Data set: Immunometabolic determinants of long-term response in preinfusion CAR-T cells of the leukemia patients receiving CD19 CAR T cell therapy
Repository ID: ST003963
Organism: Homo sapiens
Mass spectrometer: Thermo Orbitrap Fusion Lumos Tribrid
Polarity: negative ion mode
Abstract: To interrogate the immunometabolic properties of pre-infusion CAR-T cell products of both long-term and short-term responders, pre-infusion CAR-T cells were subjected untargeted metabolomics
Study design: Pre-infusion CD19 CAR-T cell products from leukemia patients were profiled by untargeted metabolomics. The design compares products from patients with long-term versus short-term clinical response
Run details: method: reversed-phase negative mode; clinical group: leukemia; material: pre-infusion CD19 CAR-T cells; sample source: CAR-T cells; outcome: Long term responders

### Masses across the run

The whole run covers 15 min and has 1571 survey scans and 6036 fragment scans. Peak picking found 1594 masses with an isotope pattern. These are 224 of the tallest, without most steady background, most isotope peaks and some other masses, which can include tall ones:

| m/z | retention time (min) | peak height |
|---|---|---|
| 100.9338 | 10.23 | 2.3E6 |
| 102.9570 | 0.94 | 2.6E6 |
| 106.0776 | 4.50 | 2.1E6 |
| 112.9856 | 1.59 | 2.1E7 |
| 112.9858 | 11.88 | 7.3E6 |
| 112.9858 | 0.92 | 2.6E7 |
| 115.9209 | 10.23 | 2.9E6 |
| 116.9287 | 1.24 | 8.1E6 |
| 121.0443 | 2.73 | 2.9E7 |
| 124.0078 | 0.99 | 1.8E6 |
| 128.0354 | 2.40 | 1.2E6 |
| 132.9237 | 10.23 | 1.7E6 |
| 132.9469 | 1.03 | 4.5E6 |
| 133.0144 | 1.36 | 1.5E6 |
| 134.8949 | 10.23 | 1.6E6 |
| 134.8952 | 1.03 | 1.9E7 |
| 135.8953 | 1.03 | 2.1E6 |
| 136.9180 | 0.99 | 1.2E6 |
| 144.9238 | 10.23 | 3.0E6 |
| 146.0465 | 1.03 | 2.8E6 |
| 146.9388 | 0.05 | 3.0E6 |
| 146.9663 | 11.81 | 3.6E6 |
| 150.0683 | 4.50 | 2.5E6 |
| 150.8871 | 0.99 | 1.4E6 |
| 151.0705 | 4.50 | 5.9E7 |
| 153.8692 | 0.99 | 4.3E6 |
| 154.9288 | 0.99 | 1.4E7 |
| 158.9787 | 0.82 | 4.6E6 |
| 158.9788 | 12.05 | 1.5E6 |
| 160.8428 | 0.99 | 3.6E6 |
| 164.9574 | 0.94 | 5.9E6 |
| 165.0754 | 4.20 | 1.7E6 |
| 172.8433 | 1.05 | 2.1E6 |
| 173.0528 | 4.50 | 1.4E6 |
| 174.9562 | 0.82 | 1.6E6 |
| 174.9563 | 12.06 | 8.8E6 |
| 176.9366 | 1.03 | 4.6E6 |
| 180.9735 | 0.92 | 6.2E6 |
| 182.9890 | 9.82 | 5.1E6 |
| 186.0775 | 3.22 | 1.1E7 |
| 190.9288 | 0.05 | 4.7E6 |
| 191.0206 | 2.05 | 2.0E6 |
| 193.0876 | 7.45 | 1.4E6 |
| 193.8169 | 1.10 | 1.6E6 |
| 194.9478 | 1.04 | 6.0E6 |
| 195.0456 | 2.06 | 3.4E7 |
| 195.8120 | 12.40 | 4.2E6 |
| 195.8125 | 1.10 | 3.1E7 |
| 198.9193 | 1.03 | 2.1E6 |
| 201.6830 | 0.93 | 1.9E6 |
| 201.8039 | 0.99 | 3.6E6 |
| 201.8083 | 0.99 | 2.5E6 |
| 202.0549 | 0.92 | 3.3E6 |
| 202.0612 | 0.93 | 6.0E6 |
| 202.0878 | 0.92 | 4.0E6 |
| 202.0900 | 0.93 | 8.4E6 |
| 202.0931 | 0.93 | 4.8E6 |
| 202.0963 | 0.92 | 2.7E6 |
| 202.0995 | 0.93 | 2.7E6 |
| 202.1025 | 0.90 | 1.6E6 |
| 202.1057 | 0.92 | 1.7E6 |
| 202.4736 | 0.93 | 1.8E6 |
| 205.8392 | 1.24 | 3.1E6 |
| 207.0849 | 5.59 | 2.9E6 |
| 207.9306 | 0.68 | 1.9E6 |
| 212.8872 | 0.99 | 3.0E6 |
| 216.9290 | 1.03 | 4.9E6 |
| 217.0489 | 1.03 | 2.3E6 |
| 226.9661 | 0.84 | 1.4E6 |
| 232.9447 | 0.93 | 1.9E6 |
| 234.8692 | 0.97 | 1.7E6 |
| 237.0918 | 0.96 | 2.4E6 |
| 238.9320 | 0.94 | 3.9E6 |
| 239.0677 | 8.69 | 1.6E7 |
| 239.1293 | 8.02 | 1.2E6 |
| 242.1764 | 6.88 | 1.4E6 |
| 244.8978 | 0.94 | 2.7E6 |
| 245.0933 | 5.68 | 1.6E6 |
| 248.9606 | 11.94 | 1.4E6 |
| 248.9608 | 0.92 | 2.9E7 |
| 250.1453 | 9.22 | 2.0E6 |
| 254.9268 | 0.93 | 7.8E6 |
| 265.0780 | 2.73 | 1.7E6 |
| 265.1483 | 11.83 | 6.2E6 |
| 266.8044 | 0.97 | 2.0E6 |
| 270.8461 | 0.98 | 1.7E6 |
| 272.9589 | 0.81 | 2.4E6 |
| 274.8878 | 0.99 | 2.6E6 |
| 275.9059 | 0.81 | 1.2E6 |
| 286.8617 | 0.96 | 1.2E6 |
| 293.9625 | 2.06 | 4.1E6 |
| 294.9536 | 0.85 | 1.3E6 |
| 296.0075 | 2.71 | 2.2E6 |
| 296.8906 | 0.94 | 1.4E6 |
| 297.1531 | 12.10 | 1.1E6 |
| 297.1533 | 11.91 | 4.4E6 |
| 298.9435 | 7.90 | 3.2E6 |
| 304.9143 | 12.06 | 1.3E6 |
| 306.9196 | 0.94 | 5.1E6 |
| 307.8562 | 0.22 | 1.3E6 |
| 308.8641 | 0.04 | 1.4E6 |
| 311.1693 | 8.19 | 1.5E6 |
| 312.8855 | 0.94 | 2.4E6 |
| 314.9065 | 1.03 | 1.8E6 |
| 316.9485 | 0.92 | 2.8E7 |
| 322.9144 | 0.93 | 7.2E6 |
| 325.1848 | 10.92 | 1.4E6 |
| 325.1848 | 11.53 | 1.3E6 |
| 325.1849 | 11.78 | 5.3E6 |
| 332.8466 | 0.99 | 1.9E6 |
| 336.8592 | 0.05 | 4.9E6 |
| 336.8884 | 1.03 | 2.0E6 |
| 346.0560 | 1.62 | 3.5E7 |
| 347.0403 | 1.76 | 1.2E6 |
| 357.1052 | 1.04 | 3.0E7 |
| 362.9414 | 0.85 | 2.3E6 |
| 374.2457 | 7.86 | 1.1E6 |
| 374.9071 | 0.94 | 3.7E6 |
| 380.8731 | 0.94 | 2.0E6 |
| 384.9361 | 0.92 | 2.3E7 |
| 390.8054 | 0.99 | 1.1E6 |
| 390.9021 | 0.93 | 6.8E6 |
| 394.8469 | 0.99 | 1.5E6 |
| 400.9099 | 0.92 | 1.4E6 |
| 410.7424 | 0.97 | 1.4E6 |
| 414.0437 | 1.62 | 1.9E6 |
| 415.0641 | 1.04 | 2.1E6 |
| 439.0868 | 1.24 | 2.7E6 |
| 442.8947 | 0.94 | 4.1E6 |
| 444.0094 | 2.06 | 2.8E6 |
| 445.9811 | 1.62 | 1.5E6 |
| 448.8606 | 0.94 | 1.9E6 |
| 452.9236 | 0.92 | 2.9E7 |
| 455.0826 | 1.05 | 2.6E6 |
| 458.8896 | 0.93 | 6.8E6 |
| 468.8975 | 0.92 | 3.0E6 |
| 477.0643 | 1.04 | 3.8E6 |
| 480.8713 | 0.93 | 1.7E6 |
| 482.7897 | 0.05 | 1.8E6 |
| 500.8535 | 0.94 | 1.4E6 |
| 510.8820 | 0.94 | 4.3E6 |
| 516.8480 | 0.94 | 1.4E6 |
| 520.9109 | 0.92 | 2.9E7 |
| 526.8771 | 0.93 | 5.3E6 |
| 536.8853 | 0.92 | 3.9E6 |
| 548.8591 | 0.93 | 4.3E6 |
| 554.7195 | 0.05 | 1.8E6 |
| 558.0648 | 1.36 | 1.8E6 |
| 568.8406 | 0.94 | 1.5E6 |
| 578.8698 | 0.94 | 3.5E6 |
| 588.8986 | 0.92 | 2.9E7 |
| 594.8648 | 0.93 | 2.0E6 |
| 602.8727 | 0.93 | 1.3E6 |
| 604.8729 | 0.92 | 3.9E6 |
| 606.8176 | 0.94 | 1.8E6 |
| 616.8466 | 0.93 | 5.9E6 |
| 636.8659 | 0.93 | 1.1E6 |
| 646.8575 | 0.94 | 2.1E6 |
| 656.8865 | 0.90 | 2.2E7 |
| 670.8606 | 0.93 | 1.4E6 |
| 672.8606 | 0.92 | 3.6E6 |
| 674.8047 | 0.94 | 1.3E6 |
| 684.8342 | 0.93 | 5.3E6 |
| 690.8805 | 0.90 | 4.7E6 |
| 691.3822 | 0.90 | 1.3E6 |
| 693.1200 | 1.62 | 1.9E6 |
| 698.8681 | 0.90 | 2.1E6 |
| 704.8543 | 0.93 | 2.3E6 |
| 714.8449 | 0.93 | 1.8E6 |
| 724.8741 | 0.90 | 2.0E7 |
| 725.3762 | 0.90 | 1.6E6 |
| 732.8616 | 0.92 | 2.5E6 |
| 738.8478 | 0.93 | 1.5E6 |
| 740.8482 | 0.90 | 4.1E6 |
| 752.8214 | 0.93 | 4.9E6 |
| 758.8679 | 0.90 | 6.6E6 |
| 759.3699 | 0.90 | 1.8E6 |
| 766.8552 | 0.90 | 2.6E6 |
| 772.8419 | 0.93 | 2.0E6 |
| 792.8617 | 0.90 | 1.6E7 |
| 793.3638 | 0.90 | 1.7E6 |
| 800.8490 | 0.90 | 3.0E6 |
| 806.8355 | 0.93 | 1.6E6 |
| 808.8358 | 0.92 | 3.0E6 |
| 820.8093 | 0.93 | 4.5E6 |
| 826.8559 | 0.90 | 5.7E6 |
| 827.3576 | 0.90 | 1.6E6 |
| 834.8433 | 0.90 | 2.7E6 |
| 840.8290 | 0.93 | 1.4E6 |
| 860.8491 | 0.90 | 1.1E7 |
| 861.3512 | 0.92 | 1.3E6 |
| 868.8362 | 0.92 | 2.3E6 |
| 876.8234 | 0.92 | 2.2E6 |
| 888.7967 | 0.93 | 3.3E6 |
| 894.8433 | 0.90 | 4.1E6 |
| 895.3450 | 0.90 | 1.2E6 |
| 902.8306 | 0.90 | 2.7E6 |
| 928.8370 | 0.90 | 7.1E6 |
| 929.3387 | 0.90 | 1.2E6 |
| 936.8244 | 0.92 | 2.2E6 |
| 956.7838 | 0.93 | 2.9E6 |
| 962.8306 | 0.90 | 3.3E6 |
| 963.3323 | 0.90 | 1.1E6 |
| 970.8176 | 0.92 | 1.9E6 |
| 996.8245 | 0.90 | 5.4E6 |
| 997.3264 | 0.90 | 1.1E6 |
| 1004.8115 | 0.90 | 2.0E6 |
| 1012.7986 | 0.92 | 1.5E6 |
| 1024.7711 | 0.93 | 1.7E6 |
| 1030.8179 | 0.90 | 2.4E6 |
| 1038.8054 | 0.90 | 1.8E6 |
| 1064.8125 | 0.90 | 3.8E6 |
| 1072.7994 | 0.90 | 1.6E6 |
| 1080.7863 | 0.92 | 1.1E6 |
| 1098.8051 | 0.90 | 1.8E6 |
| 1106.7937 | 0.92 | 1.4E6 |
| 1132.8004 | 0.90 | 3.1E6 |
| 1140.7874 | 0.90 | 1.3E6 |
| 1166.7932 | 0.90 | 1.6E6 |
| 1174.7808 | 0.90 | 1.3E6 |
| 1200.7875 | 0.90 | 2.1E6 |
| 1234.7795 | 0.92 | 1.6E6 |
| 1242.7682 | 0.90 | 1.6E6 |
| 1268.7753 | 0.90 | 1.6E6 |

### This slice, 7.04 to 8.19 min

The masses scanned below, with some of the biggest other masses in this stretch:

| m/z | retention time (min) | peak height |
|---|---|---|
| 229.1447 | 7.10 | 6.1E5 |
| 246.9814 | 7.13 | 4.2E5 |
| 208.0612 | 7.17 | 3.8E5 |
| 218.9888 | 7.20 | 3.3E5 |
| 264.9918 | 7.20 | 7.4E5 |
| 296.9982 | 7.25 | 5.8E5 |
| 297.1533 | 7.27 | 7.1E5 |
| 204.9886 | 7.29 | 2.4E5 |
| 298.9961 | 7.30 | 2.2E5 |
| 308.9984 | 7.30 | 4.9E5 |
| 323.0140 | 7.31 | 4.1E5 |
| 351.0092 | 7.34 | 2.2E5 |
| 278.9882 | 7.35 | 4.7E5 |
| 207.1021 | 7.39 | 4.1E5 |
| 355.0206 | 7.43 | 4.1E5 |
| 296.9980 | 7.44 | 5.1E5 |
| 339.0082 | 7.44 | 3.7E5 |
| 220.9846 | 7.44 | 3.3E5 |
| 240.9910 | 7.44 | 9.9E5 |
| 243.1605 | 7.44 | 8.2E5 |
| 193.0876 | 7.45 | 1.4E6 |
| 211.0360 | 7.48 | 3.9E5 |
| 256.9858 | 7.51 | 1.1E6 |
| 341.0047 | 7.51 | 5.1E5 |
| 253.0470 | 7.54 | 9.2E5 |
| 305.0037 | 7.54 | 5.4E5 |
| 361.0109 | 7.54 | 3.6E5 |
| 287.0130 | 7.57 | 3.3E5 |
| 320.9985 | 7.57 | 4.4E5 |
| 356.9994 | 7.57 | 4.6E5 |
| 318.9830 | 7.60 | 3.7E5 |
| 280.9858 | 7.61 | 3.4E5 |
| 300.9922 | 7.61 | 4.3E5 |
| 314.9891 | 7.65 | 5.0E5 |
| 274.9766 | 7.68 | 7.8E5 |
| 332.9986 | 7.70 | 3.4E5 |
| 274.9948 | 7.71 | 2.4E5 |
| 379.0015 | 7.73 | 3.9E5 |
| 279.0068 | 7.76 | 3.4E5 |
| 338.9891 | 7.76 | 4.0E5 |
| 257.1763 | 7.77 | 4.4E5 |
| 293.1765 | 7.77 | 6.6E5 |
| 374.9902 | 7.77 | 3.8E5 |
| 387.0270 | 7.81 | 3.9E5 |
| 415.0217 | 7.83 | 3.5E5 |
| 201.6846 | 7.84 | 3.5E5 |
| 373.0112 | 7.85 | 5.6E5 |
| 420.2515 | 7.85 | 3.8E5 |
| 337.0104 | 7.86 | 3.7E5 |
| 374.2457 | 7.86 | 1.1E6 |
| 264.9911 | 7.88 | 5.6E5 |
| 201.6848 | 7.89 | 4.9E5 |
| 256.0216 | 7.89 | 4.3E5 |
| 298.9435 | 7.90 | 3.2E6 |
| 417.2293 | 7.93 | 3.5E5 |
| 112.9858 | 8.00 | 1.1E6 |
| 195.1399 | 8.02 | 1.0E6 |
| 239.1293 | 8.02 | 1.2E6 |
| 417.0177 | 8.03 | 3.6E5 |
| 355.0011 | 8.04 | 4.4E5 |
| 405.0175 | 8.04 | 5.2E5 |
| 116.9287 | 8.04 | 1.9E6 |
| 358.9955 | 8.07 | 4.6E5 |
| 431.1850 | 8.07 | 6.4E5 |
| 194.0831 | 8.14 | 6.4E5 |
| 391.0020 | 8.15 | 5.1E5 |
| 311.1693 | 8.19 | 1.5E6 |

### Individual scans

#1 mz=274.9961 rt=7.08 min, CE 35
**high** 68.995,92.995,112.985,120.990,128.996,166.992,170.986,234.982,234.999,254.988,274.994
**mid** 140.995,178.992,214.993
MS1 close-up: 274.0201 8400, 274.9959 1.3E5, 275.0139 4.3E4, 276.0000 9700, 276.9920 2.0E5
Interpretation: Tentative composition C9H2F7O2-. Estimated probability 0.63.
Fragment ions: 68.995 CF3- | 92.995 C3F3- | 112.985 C2F3O2- | 120.990 C4F3O- | 166.992 C6F5- | 170.986 C5F5O- | 178.992 C7F5- | 254.988 C9HF6O2- | 274.994 C9H2F7O2- precursor

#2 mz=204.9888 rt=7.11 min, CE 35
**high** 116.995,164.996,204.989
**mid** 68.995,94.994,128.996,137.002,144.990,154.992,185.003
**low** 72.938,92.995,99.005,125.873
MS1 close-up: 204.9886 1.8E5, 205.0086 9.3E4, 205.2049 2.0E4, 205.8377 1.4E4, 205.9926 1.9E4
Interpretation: Tentative composition C6F7-. This ion alone may not settle the call. Much of the strong signal is not assigned to this ion.

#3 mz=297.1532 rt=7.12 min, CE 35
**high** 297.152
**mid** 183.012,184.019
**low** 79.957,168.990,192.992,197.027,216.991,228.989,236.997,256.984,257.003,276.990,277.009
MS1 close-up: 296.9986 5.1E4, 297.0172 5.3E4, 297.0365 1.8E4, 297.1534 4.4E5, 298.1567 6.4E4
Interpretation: Ion C16H25O3S-, likely [M-H]- of C16H26O3S; structure open. This scan alone may not settle the call. Estimated probability 0.93.
Fragment ions: 183.012 C8H7O3S- | 184.019 C8H8O3S-• | 197.027 C9H9O3S- | 297.152 C16H25O3S- precursor

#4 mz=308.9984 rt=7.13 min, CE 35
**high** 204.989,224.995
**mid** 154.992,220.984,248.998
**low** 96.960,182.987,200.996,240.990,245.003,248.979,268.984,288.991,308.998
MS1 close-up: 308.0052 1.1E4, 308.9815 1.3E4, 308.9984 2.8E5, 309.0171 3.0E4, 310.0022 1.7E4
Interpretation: Tentative composition C7H5F7NaO4-. This ion alone may not settle the call. Estimated probability 0.65.
Fragment ions: 224.995 C6H3F5NaO2- | 248.998 C7H3F6O3- | 308.998 C7H5F7NaO4- precursor

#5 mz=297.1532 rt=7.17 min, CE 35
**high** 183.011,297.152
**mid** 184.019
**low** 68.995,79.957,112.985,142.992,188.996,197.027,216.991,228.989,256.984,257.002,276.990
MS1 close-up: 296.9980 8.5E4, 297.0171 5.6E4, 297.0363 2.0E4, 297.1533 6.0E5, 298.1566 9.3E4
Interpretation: Ion C16H25O3S-, likely [M-H]- of C16H26O3S; structure open. Estimated probability 0.93. Class: Benzene and substituted derivatives. This scan alone may not settle the call.
Fragment ions: 183.011 C8H7O3S- | 184.019 C8H8O3S-• | 297.152 C16H25O3S- precursor

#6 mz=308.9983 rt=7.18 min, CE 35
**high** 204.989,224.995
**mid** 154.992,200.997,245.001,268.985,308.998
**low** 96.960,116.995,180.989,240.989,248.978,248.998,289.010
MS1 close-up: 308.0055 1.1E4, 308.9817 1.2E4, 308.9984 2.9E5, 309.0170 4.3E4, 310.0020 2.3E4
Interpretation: Tentative composition C7H5F7NaO4-. This ion alone may not settle the call. Estimated probability 0.87.
Fragment ions: 200.997 C6H2F5O2- | 224.995 C6H3F5NaO2- | 240.989 C6H3F5NaO3- | 245.001 C6H4F6NaO2- | 248.978 C7F7O2- | 248.998 C7H3F6O3- | 308.998 C7H5F7NaO4- precursor

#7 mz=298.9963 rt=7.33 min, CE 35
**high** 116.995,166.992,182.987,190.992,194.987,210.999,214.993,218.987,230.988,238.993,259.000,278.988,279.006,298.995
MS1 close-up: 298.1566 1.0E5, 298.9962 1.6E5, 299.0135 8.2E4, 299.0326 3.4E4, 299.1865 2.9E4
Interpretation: Losses from the precursor: HF to 278.988. No formula scored well. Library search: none. The spectrum may be mixed.

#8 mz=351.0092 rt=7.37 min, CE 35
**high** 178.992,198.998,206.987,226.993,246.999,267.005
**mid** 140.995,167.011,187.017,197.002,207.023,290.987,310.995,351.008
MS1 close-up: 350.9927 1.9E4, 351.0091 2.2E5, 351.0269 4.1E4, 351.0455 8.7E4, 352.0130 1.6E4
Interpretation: Losses from the precursor: C2H4O2 to 290.987. No formula scored well. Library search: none.

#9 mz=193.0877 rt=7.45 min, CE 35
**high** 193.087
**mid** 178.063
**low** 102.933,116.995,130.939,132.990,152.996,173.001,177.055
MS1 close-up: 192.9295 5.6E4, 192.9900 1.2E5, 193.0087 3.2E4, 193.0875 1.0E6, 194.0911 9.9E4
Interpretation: Ion C11H13O3-, likely [M-H]- of C11H14O3; structure open. This scan alone may not settle the call. Estimated probability 0.90.
Fragment ions: 177.055 C10H9O3- | 178.063 C10H10O3-• | 193.087 C11H13O3- precursor

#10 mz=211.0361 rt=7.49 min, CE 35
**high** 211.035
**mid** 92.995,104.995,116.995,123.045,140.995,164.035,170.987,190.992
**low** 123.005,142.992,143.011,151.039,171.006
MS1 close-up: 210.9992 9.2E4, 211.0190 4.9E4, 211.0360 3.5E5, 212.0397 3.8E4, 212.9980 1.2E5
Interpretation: Ion C8H7N2O5-, likely [M-H]- of C8H8N2O5; structure open.

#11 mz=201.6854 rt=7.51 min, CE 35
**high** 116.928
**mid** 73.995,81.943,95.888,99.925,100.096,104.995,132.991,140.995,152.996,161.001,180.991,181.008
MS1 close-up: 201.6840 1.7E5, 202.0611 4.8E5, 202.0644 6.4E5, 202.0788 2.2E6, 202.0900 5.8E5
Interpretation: Likely inorganic or metal-containing ion. This scan alone may not settle the call. Estimated probability 0.76. The spectrum may be mixed.

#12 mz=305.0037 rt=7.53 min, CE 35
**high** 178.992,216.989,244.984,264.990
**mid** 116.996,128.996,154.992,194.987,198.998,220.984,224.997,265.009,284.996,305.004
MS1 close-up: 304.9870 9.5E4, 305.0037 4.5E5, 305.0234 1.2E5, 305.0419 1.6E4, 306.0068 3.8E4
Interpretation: Likely metal adduct ion. Estimated probability 0.66.

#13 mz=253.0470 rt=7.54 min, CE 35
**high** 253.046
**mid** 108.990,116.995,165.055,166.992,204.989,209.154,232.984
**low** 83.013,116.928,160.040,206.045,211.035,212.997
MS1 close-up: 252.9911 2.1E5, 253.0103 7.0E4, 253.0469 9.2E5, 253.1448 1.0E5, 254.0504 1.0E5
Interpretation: Ion C10H9N2O6-, likely [M-H]- of C10H10N2O6; structure open.

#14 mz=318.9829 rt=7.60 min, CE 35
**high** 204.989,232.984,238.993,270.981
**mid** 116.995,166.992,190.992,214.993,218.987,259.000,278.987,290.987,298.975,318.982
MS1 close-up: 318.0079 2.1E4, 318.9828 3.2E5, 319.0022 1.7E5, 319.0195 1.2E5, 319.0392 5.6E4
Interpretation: No formula scored well. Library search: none. The spectrum may be mixed.

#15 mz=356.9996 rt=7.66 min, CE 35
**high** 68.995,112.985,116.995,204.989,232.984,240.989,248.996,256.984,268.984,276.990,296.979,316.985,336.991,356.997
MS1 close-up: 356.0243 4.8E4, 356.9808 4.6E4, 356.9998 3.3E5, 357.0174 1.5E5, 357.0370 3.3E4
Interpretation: Losses from the precursor: HF to 336.991. No formula scored well. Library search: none.

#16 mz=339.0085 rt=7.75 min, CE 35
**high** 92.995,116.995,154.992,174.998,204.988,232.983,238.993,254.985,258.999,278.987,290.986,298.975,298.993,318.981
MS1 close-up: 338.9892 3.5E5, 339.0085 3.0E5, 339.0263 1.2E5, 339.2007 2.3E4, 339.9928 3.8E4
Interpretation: Losses from the precursor: C2H4O2 to 278.987. No formula scored well. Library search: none. The spectrum may be mixed.

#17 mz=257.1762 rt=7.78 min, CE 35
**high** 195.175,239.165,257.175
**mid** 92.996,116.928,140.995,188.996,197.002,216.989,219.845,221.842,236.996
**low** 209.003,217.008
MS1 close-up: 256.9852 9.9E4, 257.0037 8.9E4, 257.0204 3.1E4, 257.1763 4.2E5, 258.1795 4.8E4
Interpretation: [M-H]- of C14H26O4; a weak lead is Tetradecanedioic acid, O=C(O)CCCCCCCCCCCCC(=O)O or something close to it. Estimated probability 0.51.
Fragment ions: 195.175 C13H23O- | 239.165 C14H23O3- | 257.175 C14H25O4- precursor

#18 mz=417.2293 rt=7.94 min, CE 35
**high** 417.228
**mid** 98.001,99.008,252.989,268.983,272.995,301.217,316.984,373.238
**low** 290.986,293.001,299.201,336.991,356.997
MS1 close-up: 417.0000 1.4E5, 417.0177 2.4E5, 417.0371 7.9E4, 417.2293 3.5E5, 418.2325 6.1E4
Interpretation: Tentative composition C24H33O6-. The spectrum may be mixed.

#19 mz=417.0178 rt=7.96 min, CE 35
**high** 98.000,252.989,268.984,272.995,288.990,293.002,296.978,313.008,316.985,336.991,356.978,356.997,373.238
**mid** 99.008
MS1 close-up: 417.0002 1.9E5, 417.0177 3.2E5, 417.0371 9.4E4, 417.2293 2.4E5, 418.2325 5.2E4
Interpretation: No formula scored well. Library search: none. The spectrum may be mixed.

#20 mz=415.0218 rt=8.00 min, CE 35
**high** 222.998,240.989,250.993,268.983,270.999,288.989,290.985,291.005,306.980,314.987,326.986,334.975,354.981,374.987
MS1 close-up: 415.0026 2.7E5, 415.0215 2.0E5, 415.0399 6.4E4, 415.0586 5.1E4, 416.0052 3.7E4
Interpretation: Likely metal adduct ion. Estimated probability 0.60. The spectrum may be mixed.

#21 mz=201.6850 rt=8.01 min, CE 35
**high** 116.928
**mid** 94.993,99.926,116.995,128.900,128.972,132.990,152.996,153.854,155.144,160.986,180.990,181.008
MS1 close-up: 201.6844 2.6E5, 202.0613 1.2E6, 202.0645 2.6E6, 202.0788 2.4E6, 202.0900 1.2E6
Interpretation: Likely inorganic or metal-containing ion. Estimated probability 0.80. The spectrum may be mixed.

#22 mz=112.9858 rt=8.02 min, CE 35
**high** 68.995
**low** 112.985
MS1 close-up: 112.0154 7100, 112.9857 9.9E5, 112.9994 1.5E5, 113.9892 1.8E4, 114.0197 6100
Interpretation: Likely Trifluoroacetic acid, O=C(O)C(F)(F)F (C2HF3O2, [M-H]-). Estimated probability 0.77. Class: Carboxylic acids and derivatives. This scan alone may not settle the call.
Fragment ions: 68.995 CF3- | 112.985 C2F3O2- precursor
Structure candidates for C2HF3O2 [M-H]-, most likely first: Trifluoroacetic acid, O=C(O)C(F)(F)F (0.77) | not listed (0.23)

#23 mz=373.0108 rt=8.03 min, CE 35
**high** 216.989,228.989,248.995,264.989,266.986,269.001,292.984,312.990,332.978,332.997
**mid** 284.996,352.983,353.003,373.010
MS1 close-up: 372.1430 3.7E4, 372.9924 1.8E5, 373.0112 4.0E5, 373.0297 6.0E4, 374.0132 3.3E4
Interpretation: Likely metal adduct ion. Estimated probability 0.61.

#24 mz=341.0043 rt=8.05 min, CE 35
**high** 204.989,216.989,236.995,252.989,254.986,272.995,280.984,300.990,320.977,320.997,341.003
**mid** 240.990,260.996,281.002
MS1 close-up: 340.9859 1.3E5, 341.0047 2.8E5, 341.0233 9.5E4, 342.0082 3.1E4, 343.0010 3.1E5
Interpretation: Losses from the precursor: HF to 320.997. No formula scored well. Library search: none.

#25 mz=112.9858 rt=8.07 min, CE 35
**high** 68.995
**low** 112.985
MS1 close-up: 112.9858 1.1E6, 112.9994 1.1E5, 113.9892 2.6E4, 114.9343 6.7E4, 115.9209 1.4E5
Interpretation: Likely Trifluoroacetic acid, O=C(O)C(F)(F)F (C2HF3O2, [M-H]-). Estimated probability 0.77. Class: Carboxylic acids and derivatives. This scan alone may not settle the call.
Fragment ions: 68.995 CF3- | 112.985 C2F3O2- precursor
Structure candidates for C2HF3O2 [M-H]-, most likely first: Trifluoroacetic acid, O=C(O)C(F)(F)F (0.77) | not listed (0.23)

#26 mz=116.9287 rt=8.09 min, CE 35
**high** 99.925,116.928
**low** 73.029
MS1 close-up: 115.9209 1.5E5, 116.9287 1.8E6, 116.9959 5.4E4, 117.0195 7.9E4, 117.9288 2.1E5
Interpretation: Likely inorganic or metal-containing ion. This scan alone may not settle the call. Estimated probability 0.78.

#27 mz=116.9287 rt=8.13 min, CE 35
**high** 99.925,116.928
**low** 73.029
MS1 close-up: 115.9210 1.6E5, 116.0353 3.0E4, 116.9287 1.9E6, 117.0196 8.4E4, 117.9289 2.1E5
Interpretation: Likely inorganic or metal-containing ion. This scan alone may not settle the call. Estimated probability 0.78.

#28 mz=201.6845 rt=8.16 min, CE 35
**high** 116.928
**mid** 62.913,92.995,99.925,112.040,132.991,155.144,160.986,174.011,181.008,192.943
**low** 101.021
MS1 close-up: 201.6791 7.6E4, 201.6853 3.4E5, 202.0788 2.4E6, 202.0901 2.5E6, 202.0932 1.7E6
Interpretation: Likely inorganic or metal-containing ion. Estimated probability 0.80. The spectrum may be mixed.

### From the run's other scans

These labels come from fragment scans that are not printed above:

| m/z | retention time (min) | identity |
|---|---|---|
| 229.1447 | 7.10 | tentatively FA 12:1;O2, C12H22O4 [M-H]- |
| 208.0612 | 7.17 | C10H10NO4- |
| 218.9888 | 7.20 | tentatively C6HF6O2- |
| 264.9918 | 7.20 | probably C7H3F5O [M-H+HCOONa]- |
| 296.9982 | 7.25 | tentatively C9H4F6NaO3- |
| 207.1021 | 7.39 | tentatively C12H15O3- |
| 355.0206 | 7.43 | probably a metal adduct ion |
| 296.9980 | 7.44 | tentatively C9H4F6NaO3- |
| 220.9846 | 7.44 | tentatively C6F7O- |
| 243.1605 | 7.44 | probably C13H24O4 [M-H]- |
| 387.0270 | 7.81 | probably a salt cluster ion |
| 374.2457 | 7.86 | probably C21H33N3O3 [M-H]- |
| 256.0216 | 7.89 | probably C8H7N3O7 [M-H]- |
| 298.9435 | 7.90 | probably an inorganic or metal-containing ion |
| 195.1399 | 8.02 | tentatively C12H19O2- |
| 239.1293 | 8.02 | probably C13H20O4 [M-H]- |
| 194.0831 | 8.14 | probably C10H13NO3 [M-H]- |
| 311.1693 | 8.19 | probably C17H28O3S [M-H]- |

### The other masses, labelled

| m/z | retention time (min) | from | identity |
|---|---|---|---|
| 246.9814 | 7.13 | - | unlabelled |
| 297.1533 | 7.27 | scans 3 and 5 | probably C16H26O3S [M-H]- |
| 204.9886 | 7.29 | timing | probably an in-source fragment of the molecule that gives 308.9984 (tentatively C7H5F7NaO4-) |
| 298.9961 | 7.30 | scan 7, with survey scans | probably an isotope peak of 296.9982 |
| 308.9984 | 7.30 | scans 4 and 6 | tentatively C7H5F7NaO4- |
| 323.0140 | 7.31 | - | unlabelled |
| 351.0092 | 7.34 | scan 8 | unlabelled |
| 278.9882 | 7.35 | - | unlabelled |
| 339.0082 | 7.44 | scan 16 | unlabelled |
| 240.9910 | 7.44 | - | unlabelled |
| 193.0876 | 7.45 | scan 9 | probably C11H14O3 [M-H]- |
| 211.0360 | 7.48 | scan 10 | probably C8H8N2O5 [M-H]- |
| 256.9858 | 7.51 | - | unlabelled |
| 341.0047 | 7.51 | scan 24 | unlabelled |
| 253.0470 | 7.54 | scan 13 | probably C10H10N2O6 [M-H]- |
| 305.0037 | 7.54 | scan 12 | probably a metal adduct ion |
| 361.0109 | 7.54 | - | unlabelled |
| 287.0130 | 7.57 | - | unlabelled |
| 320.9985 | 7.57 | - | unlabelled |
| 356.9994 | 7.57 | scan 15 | unlabelled |
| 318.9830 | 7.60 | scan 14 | unlabelled |
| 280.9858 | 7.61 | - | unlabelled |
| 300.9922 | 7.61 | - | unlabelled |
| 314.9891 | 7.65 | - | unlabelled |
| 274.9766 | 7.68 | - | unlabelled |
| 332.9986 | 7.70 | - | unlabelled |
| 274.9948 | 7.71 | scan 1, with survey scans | probably an isotope peak of 272.9975, and not the ion that its scan alone suggests |
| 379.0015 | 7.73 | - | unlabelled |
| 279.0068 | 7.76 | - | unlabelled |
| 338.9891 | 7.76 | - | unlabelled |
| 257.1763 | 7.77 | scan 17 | tentatively Tetradecanedioic acid or an isomer, C14H26O4 [M-H]- |
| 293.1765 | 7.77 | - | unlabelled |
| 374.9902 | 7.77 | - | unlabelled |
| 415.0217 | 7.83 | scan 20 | probably a metal adduct ion |
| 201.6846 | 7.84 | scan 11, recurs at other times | probably an inorganic or metal-containing ion (perhaps background, or a peak's tail) |
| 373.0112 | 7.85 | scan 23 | probably a metal adduct ion |
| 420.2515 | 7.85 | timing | probably [M+HCOO]- of the molecule that gives 374.2457 (C21H33N3O3) |
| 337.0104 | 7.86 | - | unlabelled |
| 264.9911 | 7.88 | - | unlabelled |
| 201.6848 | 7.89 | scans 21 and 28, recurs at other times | probably an inorganic or metal-containing ion (perhaps background, or a peak's tail) |
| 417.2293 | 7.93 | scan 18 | tentatively C24H33O6- (the spectrum may be mixed) |
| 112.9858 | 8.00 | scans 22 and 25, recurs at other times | likely Trifluoroacetic acid, C2HF3O2 [M-H]-, usually a lab contaminant (perhaps background, or a peak's tail) |
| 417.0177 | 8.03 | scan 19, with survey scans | probably an isotope peak of 415.0217 |
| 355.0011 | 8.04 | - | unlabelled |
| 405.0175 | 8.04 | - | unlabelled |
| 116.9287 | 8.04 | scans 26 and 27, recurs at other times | probably an inorganic or metal-containing ion (perhaps background, or a peak's tail) |
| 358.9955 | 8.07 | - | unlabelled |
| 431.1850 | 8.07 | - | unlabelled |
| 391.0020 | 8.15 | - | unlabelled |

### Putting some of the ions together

- At 7.86 min, 2 masses probably come from one molecule, C21H33N3O3: 374.2457 [M-H]- and 420.2515 [M+HCOO]-.